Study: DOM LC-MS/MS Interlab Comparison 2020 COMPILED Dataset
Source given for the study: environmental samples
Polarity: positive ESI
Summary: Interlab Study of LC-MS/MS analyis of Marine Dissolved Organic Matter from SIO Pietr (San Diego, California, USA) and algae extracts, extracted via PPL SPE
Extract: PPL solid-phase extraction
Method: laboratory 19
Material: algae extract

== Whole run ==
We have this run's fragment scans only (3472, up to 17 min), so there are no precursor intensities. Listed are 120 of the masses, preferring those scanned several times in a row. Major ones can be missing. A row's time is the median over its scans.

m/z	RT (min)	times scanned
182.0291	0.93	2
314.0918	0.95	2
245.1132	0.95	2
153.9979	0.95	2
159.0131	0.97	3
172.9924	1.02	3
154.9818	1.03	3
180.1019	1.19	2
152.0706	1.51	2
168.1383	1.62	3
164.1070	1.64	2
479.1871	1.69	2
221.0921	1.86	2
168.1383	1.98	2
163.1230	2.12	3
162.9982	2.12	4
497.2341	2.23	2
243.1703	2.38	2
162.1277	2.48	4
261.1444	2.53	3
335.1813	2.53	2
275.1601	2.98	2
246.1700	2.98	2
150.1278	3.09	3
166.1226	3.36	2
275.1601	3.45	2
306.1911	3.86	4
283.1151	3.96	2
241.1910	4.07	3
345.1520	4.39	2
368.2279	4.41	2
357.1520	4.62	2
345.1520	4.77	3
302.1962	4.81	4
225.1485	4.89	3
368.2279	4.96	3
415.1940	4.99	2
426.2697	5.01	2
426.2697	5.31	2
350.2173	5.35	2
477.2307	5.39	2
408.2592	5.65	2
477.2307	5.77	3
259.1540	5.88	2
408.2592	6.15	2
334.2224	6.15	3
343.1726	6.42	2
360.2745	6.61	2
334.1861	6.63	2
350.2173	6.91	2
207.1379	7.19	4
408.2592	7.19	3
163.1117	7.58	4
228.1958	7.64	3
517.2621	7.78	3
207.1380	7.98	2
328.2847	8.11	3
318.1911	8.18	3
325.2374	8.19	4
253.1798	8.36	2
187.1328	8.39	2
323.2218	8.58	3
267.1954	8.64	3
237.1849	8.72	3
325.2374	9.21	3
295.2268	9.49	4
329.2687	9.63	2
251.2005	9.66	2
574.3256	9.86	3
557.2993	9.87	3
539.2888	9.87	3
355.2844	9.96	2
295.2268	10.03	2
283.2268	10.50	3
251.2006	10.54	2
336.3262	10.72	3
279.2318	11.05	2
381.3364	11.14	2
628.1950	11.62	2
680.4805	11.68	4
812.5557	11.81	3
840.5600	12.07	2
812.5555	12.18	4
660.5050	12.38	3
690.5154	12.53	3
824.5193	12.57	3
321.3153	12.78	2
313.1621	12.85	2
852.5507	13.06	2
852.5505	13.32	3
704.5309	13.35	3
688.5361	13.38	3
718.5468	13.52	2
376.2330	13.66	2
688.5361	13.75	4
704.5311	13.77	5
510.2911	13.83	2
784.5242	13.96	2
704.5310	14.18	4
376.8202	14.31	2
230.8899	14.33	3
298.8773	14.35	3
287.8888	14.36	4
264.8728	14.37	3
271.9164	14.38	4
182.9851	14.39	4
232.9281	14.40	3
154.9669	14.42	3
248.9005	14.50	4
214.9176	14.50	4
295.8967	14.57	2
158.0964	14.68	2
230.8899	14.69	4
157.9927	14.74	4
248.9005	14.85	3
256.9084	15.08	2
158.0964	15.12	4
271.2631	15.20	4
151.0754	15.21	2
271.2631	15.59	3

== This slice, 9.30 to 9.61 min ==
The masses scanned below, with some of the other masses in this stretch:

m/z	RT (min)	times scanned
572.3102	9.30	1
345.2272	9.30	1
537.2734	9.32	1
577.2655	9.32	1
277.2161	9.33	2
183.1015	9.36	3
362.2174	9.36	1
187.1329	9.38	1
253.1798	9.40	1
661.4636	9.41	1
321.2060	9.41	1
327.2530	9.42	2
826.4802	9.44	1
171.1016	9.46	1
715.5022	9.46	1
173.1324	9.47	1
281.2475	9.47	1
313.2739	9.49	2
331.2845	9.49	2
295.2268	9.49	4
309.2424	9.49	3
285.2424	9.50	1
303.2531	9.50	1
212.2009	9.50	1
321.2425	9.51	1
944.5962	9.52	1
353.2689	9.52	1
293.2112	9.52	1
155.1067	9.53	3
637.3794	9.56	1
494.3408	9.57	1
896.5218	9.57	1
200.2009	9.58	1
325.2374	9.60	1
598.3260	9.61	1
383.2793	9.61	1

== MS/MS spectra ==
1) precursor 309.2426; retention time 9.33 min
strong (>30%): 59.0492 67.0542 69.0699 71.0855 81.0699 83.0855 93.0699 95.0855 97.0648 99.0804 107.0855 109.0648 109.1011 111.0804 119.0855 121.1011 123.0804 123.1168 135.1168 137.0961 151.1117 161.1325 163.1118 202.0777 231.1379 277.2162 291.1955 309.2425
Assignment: Tentatively the lipid FA 18:3;O methyl ester (C19H32O3, [M+H]+).
Peaks:
59.0492 = C3H7O+
67.0542 = C5H7+
69.0699 = C5H9+
71.0855 = C5H11+
81.0699 = C6H9+
83.0855 = C6H11+
93.0699 = C7H9+
95.0855 = C7H11+
97.0648 = C6H9O+
99.0804 = C6H11O+
107.0855 = C8H11+
109.0648 = C7H9O+
109.1011 = C8H13+
111.0804 = C7H11O+
119.0855 = C9H11+
135.1168 = C10H15+
151.1117 = C10H15O+
161.1325 = C12H17+
163.1118 = C11H15O+
277.2162 = C18H29O2+ (loss of CH4O)
309.2425 = C19H33O3+ (precursor)

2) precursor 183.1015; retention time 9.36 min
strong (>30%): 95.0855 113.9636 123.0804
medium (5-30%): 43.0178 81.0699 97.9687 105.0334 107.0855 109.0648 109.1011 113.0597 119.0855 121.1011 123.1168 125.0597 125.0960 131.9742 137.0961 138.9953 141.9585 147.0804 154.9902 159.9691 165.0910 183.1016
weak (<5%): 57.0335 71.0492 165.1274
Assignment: Likely formula C10H14O3 ([M+H]+, ion C10H15O3+).
Peaks:
43.0178 = C2H3O+
57.0335 = C3H5O+
71.0492 = C4H7O+
81.0699 = C6H9+
95.0855 = C7H11+ (loss of C3H4O3)
105.0334 = C7H5O+
107.0855 = C8H11+ (loss of C2H4O3)
109.0648 = C7H9O+ (loss of C3H6O2)
109.1011 = C8H13+ (loss of C2H2O3)
113.0597 = C6H9O2+ (loss of C4H6O)
119.0855 = C9H11+ (loss of CH2O2 + H2O)
125.0597 = C7H9O2+ (loss of C3H6O)
147.0804 = C10H11O+ (loss of 2 H2O)
165.0910 = C10H13O2+ (loss of H2O)
183.1016 = C10H15O3+ (precursor)

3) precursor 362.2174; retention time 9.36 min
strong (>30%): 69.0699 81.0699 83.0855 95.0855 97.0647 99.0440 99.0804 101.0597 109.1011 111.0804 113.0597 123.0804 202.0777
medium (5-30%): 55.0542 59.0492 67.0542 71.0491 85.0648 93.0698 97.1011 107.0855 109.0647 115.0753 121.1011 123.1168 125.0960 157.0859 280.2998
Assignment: Likely formula C17H28O7 ([M+NH4]+, ion C17H32NO7+). A better scan would help confirm this.
Peaks:
55.0542 = C4H7+
59.0492 = C3H7O+
67.0542 = C5H7+
69.0699 = C5H9+
71.0491 = C4H7O+
81.0699 = C6H9+
83.0855 = C6H11+
85.0648 = C5H9O+
93.0698 = C7H9+
95.0855 = C7H11+
97.0647 = C6H9O+
97.1011 = C7H13+
99.0440 = C5H7O2+
99.0804 = C6H11O+
101.0597 = C5H9O2+
107.0855 = C8H11+
109.0647 = C7H9O+
109.1011 = C8H13+
111.0804 = C7H11O+
113.0597 = C6H9O2+
115.0753 = C6H11O2+
157.0859 = C8H13O3+

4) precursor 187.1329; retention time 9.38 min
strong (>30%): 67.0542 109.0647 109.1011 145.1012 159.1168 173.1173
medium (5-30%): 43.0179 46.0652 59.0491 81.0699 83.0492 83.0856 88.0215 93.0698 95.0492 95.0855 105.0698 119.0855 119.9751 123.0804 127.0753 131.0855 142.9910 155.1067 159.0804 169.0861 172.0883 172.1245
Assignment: Likely formula C10H18O3 ([M+H]+, ion C10H19O3+).
Peaks:
43.0179 = C2H3O+
59.0491 = C3H7O+
67.0542 = C5H7+
81.0699 = C6H9+
83.0492 = C5H7O+
83.0856 = C6H11+
93.0698 = C7H9+
95.0492 = C6H7O+
95.0855 = C7H11+ (loss of C3H8O3)
105.0698 = C8H9+
109.0647 = C7H9O+
109.1011 = C8H13+ (loss of C2H6O3)
119.0855 = C9H11+
127.0753 = C7H11O2+ (loss of C3H8O)
155.1067 = C9H15O2+ (loss of CH4O)
173.1173 = C9H17O3+ (loss of CH2)

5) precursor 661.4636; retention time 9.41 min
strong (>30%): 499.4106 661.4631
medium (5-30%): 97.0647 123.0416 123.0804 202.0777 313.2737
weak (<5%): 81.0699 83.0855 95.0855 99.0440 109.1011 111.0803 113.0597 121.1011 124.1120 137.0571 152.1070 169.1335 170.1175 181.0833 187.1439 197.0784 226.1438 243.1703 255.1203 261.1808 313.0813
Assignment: Ion C31H65F3N4O5P+; neutral C31H64F3N4O5P, RDBE 1; structure open.
Peaks:
81.0699 = C6H9+
83.0855 = C6H11+
95.0855 = C7H11+
99.0440 = C5H7O2+
109.1011 = C8H13+
113.0597 = C6H9O2+
123.0416 = C5H6F3+
124.1120 = C8H14N+
137.0571 = C6H8F3+
152.1070 = C9H14NO+
169.1335 = C9H17N2O+
170.1175 = C9H16NO2+
181.0833 = C8H12F3O+
187.1439 = C9H19N2O2+
197.0784 = C8H12F3O2+
661.4631 = C31H65F3N4O5P+ (precursor)

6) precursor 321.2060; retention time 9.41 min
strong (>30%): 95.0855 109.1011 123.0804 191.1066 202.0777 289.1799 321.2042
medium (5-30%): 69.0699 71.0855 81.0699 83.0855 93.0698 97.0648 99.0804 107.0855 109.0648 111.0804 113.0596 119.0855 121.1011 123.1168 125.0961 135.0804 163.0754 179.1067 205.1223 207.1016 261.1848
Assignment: Ion formula C19H29O4+; adduct and structure open.
Peaks:
69.0699 = C5H9+
71.0855 = C5H11+
81.0699 = C6H9+
83.0855 = C6H11+
93.0698 = C7H9+
95.0855 = C7H11+
97.0648 = C6H9O+
99.0804 = C6H11O+
107.0855 = C8H11+
109.0648 = C7H9O+
109.1011 = C8H13+
111.0804 = C7H11O+
113.0596 = C6H9O2+
119.0855 = C9H11+
135.0804 = C9H11O+
163.0754 = C10H11O2+
179.1067 = C11H15O2+
191.1066 = C12H15O2+
205.1223 = C13H17O2+
207.1016 = C12H15O3+
261.1848 = C17H25O2+ (loss of C2H4O2)
289.1799 = C18H25O3+ (loss of CH4O)
321.2042 = C19H29O4+ (precursor)

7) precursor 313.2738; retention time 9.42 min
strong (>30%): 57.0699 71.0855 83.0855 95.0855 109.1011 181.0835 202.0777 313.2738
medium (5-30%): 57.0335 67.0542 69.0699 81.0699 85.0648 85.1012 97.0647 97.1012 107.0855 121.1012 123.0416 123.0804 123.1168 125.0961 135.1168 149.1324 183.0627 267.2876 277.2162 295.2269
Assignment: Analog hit: FA 18:1 | [M+H]+ | delta +30.0106 | +CH2O. That gives C19H36O3 ([M+H]+). The link is tentative.
Peaks:
57.0335 = C3H5O+
57.0699 = C4H9+
67.0542 = C5H7+
69.0699 = C5H9+
71.0855 = C5H11+
81.0699 = C6H9+
83.0855 = C6H11+
85.0648 = C5H9O+
85.1012 = C6H13+
95.0855 = C7H11+
97.0647 = C6H9O+
97.1012 = C7H13+
107.0855 = C8H11+
109.1011 = C8H13+
135.1168 = C10H15+
149.1324 = C11H17+
313.2738 = C19H37O3+ (precursor)

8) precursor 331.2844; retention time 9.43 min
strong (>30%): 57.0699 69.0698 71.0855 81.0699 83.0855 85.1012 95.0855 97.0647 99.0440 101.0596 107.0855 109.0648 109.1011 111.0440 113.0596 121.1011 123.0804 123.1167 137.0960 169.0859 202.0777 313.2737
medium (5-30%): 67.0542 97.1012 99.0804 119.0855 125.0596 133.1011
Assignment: Ion formula C19H39O4+; adduct and structure open.
Peaks:
57.0699 = C4H9+
67.0542 = C5H7+
69.0698 = C5H9+
71.0855 = C5H11+
81.0699 = C6H9+
83.0855 = C6H11+
85.1012 = C6H13+
95.0855 = C7H11+
97.0647 = C6H9O+
97.1012 = C7H13+
99.0440 = C5H7O2+
99.0804 = C6H11O+
101.0596 = C5H9O2+
107.0855 = C8H11+
109.0648 = C7H9O+
109.1011 = C8H13+
111.0440 = C6H7O2+
113.0596 = C6H9O2+
119.0855 = C9H11+
125.0596 = C7H9O2+
133.1011 = C10H13+
313.2737 = C19H37O3+ (loss of H2O)

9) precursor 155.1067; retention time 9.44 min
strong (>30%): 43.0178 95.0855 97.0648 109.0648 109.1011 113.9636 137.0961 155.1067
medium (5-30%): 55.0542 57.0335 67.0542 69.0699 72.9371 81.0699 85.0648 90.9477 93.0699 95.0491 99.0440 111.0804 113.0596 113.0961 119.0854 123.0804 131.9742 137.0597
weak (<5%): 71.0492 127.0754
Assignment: Likely formula C9H14O2 ([M+H]+, ion C9H15O2+).
Peaks:
43.0178 = C2H3O+
55.0542 = C4H7+
57.0335 = C3H5O+ (loss of C6H10O)
67.0542 = C5H7+ (loss of C4H8O2)
69.0699 = C5H9+ (loss of C4H6O2)
71.0492 = C4H7O+ (loss of C5H8O)
81.0699 = C6H9+ (loss of C3H6O2)
85.0648 = C5H9O+ (loss of C4H6O)
93.0699 = C7H9+ (loss of C2H6O2)
95.0491 = C6H7O+ (loss of C3H8O)
95.0855 = C7H11+ (loss of C2H4O2)
97.0648 = C6H9O+ (loss of C3H6O)
99.0440 = C5H7O2+ (loss of C4H8)
109.0648 = C7H9O+ (loss of C2H6O)
109.1011 = C8H13+ (loss of CH2O2)
111.0804 = C7H11O+ (loss of C2H4O)
113.0596 = C6H9O2+ (loss of C3H6)
113.0961 = C7H13O+ (loss of C2H2O)
119.0854 = C9H11+ (loss of 2 H2O)
127.0754 = C7H11O2+ (loss of C2H4)
155.1067 = C9H15O2+ (precursor)

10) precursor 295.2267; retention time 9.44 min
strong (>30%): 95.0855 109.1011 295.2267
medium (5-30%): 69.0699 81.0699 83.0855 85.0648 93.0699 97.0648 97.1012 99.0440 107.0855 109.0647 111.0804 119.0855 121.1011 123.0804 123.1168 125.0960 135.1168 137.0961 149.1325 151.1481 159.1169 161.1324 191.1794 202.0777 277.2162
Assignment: Ion formula C18H31O3+; adduct and structure open.
Peaks:
69.0699 = C5H9+
81.0699 = C6H9+
83.0855 = C6H11+
85.0648 = C5H9O+
93.0699 = C7H9+
95.0855 = C7H11+
97.0648 = C6H9O+
97.1012 = C7H13+
99.0440 = C5H7O2+
107.0855 = C8H11+
109.0647 = C7H9O+
109.1011 = C8H13+
111.0804 = C7H11O+
119.0855 = C9H11+
135.1168 = C10H15+
149.1325 = C11H17+
151.1481 = C11H19+
159.1169 = C12H15+
161.1324 = C12H17+
191.1794 = C14H23+
277.2162 = C18H29O2+ (loss of H2O)
295.2267 = C18H31O3+ (precursor)

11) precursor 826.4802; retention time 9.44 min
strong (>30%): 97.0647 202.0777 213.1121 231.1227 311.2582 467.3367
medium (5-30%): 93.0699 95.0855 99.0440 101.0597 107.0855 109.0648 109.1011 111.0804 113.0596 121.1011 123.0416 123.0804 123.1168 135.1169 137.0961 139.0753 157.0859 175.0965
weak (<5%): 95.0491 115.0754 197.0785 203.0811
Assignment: By mass alone: 157.0859 C8H13O3+, 139.0753 C8H11O2+, 135.1169 C10H15+, 113.0596 C6H9O2+, 111.0804 C7H11O+, 109.1011 C8H13+, 109.0648 C7H9O+, 107.0855 C8H11+, 101.0597 C5H9O2+, 99.0440 C5H7O2+, 97.0647 C6H9O+, 95.0855 C7H11+, 93.0699 C7H9+.

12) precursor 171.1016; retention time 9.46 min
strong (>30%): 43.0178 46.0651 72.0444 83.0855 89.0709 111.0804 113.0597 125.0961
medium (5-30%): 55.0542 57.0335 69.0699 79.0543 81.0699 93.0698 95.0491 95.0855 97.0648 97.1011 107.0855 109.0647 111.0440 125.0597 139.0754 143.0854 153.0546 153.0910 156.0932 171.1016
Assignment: Likely formula C9H14O3 ([M+H]+, ion C9H15O3+).
Peaks:
43.0178 = C2H3O+
55.0542 = C4H7+
57.0335 = C3H5O+
69.0699 = C5H9+
79.0543 = C6H7+ (loss of C3H8O3)
81.0699 = C6H9+ (loss of C3H6O3)
83.0855 = C6H11+ (loss of C3H4O3)
93.0698 = C7H9+ (loss of C2H6O3)
95.0491 = C6H7O+ (loss of C3H8O2)
95.0855 = C7H11+ (loss of C2H4O3)
97.0648 = C6H9O+ (loss of C3H6O2)
97.1011 = C7H13+ (loss of C2H2O3)
107.0855 = C8H11+ (loss of CH2O2 + H2O)
109.0647 = C7H9O+ (loss of C2H6O2)
111.0440 = C6H7O2+ (loss of C3H8O)
111.0804 = C7H11O+ (loss of C2H4O2)
113.0597 = C6H9O2+ (loss of C3H6O)
125.0597 = C7H9O2+ (loss of C2H6O)
139.0754 = C8H11O2+ (loss of CH4O)
153.0910 = C9H13O2+ (loss of H2O)
171.1016 = C9H15O3+ (precursor)
Chance of each structure for C9H14O3 [M+H]+:
3-Hexenyl pyruvate, CCC=CCCOC(=O)C(C)=O (0.13)
none of these (0.87)

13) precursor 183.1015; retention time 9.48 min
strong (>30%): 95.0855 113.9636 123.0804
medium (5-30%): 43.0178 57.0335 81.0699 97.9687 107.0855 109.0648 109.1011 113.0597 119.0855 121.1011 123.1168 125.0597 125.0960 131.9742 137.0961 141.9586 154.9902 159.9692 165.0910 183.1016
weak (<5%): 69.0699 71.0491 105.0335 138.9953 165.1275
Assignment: Likely formula C10H14O3 ([M+H]+, ion C10H15O3+).
Peaks:
43.0178 = C2H3O+
57.0335 = C3H5O+
69.0699 = C5H9+
71.0491 = C4H7O+
81.0699 = C6H9+
95.0855 = C7H11+ (loss of C3H4O3)
105.0335 = C7H5O+
107.0855 = C8H11+ (loss of C2H4O3)
109.0648 = C7H9O+ (loss of C3H6O2)
109.1011 = C8H13+ (loss of C2H2O3)
113.0597 = C6H9O2+ (loss of C4H6O)
119.0855 = C9H11+ (loss of CH2O2 + H2O)
125.0597 = C7H9O2+ (loss of C3H6O)
165.0910 = C10H13O2+ (loss of H2O)
183.1016 = C10H15O3+ (precursor)

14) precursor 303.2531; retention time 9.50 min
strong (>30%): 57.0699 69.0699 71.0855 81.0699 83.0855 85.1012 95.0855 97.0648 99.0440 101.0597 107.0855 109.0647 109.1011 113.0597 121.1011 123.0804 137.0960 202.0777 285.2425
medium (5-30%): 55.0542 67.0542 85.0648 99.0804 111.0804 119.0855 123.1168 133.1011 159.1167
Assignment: Likely formula C17H34O4 ([M+H]+, ion C17H35O4+). Likely class: Fatty Acyls. A better scan would help confirm this.
Peaks:
55.0542 = C4H7+
57.0699 = C4H9+
67.0542 = C5H7+
69.0699 = C5H9+
71.0855 = C5H11+
81.0699 = C6H9+
83.0855 = C6H11+
85.0648 = C5H9O+
85.1012 = C6H13+
95.0855 = C7H11+
97.0648 = C6H9O+
99.0440 = C5H7O2+
99.0804 = C6H11O+
101.0597 = C5H9O2+
107.0855 = C8H11+
109.0647 = C7H9O+
109.1011 = C8H13+
111.0804 = C7H11O+
113.0597 = C6H9O2+
119.0855 = C9H11+
133.1011 = C10H13+
159.1167 = C12H15+
285.2425 = C17H33O3+ (loss of H2O)
Chance of each structure for C17H34O4 [M+H]+:
methyl 10,16-dihydroxyhexadecanoate, COC(=O)CCCCCCCCC(O)CCCCCCO (0.25)
methyl 9,16-dihydroxyhexadecanoate, COC(=O)CCCCCCCC(O)CCCCCCCO (0.13)
methyl 7,16-dihydroxyhexadecanoate, COC(=O)CCCCCC(O)CCCCCCCCCO (0.03)
methyl 8,16-dihydroxyhexadecanoate, COC(=O)CCCCCCC(O)CCCCCCCCO (0.03)
none of these (0.56)

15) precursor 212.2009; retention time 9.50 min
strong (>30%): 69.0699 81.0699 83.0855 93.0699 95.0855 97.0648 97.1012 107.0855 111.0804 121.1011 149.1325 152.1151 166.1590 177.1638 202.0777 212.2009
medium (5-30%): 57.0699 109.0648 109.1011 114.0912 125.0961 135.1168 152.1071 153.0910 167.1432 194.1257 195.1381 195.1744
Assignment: Likely formula C13H25NO ([M+H]+, ion C13H26NO+).
Peaks:
57.0699 = C4H9+
69.0699 = C5H9+
81.0699 = C6H9+
83.0855 = C6H11+
93.0699 = C7H9+
95.0855 = C7H11+
97.0648 = C6H9O+
97.1012 = C7H13+
107.0855 = C8H11+
109.0648 = C7H9O+
109.1011 = C8H13+
111.0804 = C7H11O+
114.0912 = C6H12NO+ (loss of C7H14)
135.1168 = C10H15+
149.1325 = C11H17+
166.1590 = C11H20N+ (loss of C2H6O)
167.1432 = C11H19O+ (loss of C2H7N)
177.1638 = C13H21+ (loss of H2O + NH3)
195.1744 = C13H23O+ (loss of NH3)
212.2009 = C13H26NO+ (precursor)

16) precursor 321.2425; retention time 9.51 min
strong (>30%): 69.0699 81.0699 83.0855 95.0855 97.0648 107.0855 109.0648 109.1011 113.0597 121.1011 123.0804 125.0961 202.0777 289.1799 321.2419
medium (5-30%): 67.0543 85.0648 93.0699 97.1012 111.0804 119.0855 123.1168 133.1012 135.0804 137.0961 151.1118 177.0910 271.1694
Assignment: Likely formula C20H32O3 ([M+H]+, ion C20H33O3+). A better scan would help confirm this.
Peaks:
67.0543 = C5H7+
69.0699 = C5H9+
81.0699 = C6H9+
83.0855 = C6H11+
85.0648 = C5H9O+
93.0699 = C7H9+
95.0855 = C7H11+
97.0648 = C6H9O+
97.1012 = C7H13+
107.0855 = C8H11+
109.0648 = C7H9O+
109.1011 = C8H13+
111.0804 = C7H11O+
113.0597 = C6H9O2+
119.0855 = C9H11+
133.1012 = C10H13+
135.0804 = C9H11O+
151.1118 = C10H15O+
177.0910 = C11H13O2+
321.2419 = C20H33O3+ (precursor)

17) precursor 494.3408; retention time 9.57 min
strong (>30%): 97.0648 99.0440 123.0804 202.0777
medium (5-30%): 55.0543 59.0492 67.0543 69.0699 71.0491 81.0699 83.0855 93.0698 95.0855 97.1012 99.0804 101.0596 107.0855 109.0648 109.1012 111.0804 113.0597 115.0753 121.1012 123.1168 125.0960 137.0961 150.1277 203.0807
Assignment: By mass alone: 150.1277 C10H16N+, 115.0753 C6H11O2+, 113.0597 C6H9O2+, 111.0804 C7H11O+, 109.1012 C8H13+, 109.0648 C7H9O+, 107.0855 C8H11+, 101.0596 C5H9O2+, 99.0804 C6H11O+, 99.0440 C5H7O2+, 97.1012 C7H13+, 97.0648 C6H9O+, 95.0855 C7H11+, 93.0698 C7H9+, 83.0855 C6H11+, 81.0699 C6H9+, 71.0491 C4H7O+, 69.0699 C5H9+, 67.0543 C5H7+, 59.0492 C3H7O+, 55.0543 C4H7+. Formula candidates: C27H48N3O3S+, score 0.19.

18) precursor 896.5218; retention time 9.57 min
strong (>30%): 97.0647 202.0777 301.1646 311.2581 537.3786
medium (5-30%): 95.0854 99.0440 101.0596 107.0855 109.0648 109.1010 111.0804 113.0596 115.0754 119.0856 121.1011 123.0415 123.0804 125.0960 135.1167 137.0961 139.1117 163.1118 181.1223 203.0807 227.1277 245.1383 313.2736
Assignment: By mass alone: 163.1118 C11H15O+, 139.1117 C9H15O+, 135.1167 C10H15+, 119.0856 C9H11+, 115.0754 C6H11O2+, 113.0596 C6H9O2+, 111.0804 C7H11O+, 109.1010 C8H13+, 109.0648 C7H9O+, 107.0855 C8H11+, 101.0596 C5H9O2+, 99.0440 C5H7O2+, 97.0647 C6H9O+, 95.0854 C7H11+.

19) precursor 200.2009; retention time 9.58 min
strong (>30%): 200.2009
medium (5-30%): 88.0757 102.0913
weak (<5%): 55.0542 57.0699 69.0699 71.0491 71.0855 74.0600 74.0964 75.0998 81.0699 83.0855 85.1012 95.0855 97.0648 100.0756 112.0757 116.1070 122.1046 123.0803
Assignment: Likely Dodecanamide, CCCCCCCCCCCC(N)=O or a close isomer (C12H25NO, [M+H]+).
Peaks:
55.0542 = C4H7+
57.0699 = C4H9+
69.0699 = C5H9+
71.0491 = C4H7O+
71.0855 = C5H11+
74.0600 = C3H8NO+
74.0964 = C4H12N+
81.0699 = C6H9+
83.0855 = C6H11+
85.1012 = C6H13+
88.0757 = C4H10NO+
95.0855 = C7H11+
97.0648 = C6H9O+
100.0756 = C5H10NO+
102.0913 = C5H12NO+ (loss of C7H14)
116.1070 = C6H14NO+ (loss of C6H12)
200.2009 = C12H26NO+ (precursor)

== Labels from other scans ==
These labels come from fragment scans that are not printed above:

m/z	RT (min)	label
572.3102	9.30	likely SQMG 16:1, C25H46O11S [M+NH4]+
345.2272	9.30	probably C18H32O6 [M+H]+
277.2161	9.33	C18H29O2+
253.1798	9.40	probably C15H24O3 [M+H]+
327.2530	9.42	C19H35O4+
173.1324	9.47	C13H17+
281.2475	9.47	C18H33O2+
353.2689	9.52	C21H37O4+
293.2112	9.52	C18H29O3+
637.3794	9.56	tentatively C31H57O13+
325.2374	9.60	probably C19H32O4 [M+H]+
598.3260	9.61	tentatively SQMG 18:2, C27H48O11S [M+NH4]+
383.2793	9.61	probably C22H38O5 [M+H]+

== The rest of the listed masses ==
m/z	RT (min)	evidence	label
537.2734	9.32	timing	probably [M+H-H2O]+ of the molecule that gives 572.3102 (likely SQMG 16:1)
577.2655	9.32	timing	probably [M+Na]+ of the molecule that gives 572.3102 (likely SQMG 16:1)
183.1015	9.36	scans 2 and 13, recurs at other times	probably C10H14O3 [M+H]+ (perhaps background, or a peak's tail)
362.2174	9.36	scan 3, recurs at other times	probably C17H28O7 [M+NH4]+ (perhaps background, or a peak's tail)
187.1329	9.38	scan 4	probably C10H18O3 [M+H]+
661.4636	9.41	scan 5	C31H65F3N4O5P+
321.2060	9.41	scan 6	C19H29O4+
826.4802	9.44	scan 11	not assigned
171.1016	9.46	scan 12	probably C9H14O3 [M+H]+
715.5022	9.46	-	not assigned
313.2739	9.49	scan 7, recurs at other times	probably C19H36O3 [M+H]+ (perhaps background, or a peak's tail)
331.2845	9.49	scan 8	C19H39O4+
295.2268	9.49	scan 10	C18H31O3+
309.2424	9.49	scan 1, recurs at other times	tentatively FA 18:3;O methyl ester, C19H32O3 [M+H]+ (perhaps background, or a peak's tail)
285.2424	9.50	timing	probably [M+H-H2O]+ of the molecule that gives 303.2531 (C17H34O4)
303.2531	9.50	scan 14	probably C17H34O4 [M+H]+
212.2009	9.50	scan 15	probably C13H25NO [M+H]+
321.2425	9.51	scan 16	probably C20H32O3 [M+H]+
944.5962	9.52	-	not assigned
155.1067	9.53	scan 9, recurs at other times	probably C9H14O2 [M+H]+ (perhaps background, or a peak's tail)
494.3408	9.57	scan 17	not assigned
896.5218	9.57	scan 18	not assigned
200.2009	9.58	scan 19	likely Dodecanamide or an isomer, C12H25NO [M+H]+, usually a lab contaminant

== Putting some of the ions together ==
- At 9.30 min, 3 masses probably come from one molecule, likely SQMG 16:1 (C25H46O11S): 572.3102 [M+NH4]+, 577.2655 [M+Na]+ and 537.2734 [M+H-H2O]+.
- At 9.50 min, 2 masses probably come from one molecule, C17H34O4: 303.2531 [M+H]+ and 285.2424 [M+H-H2O]+.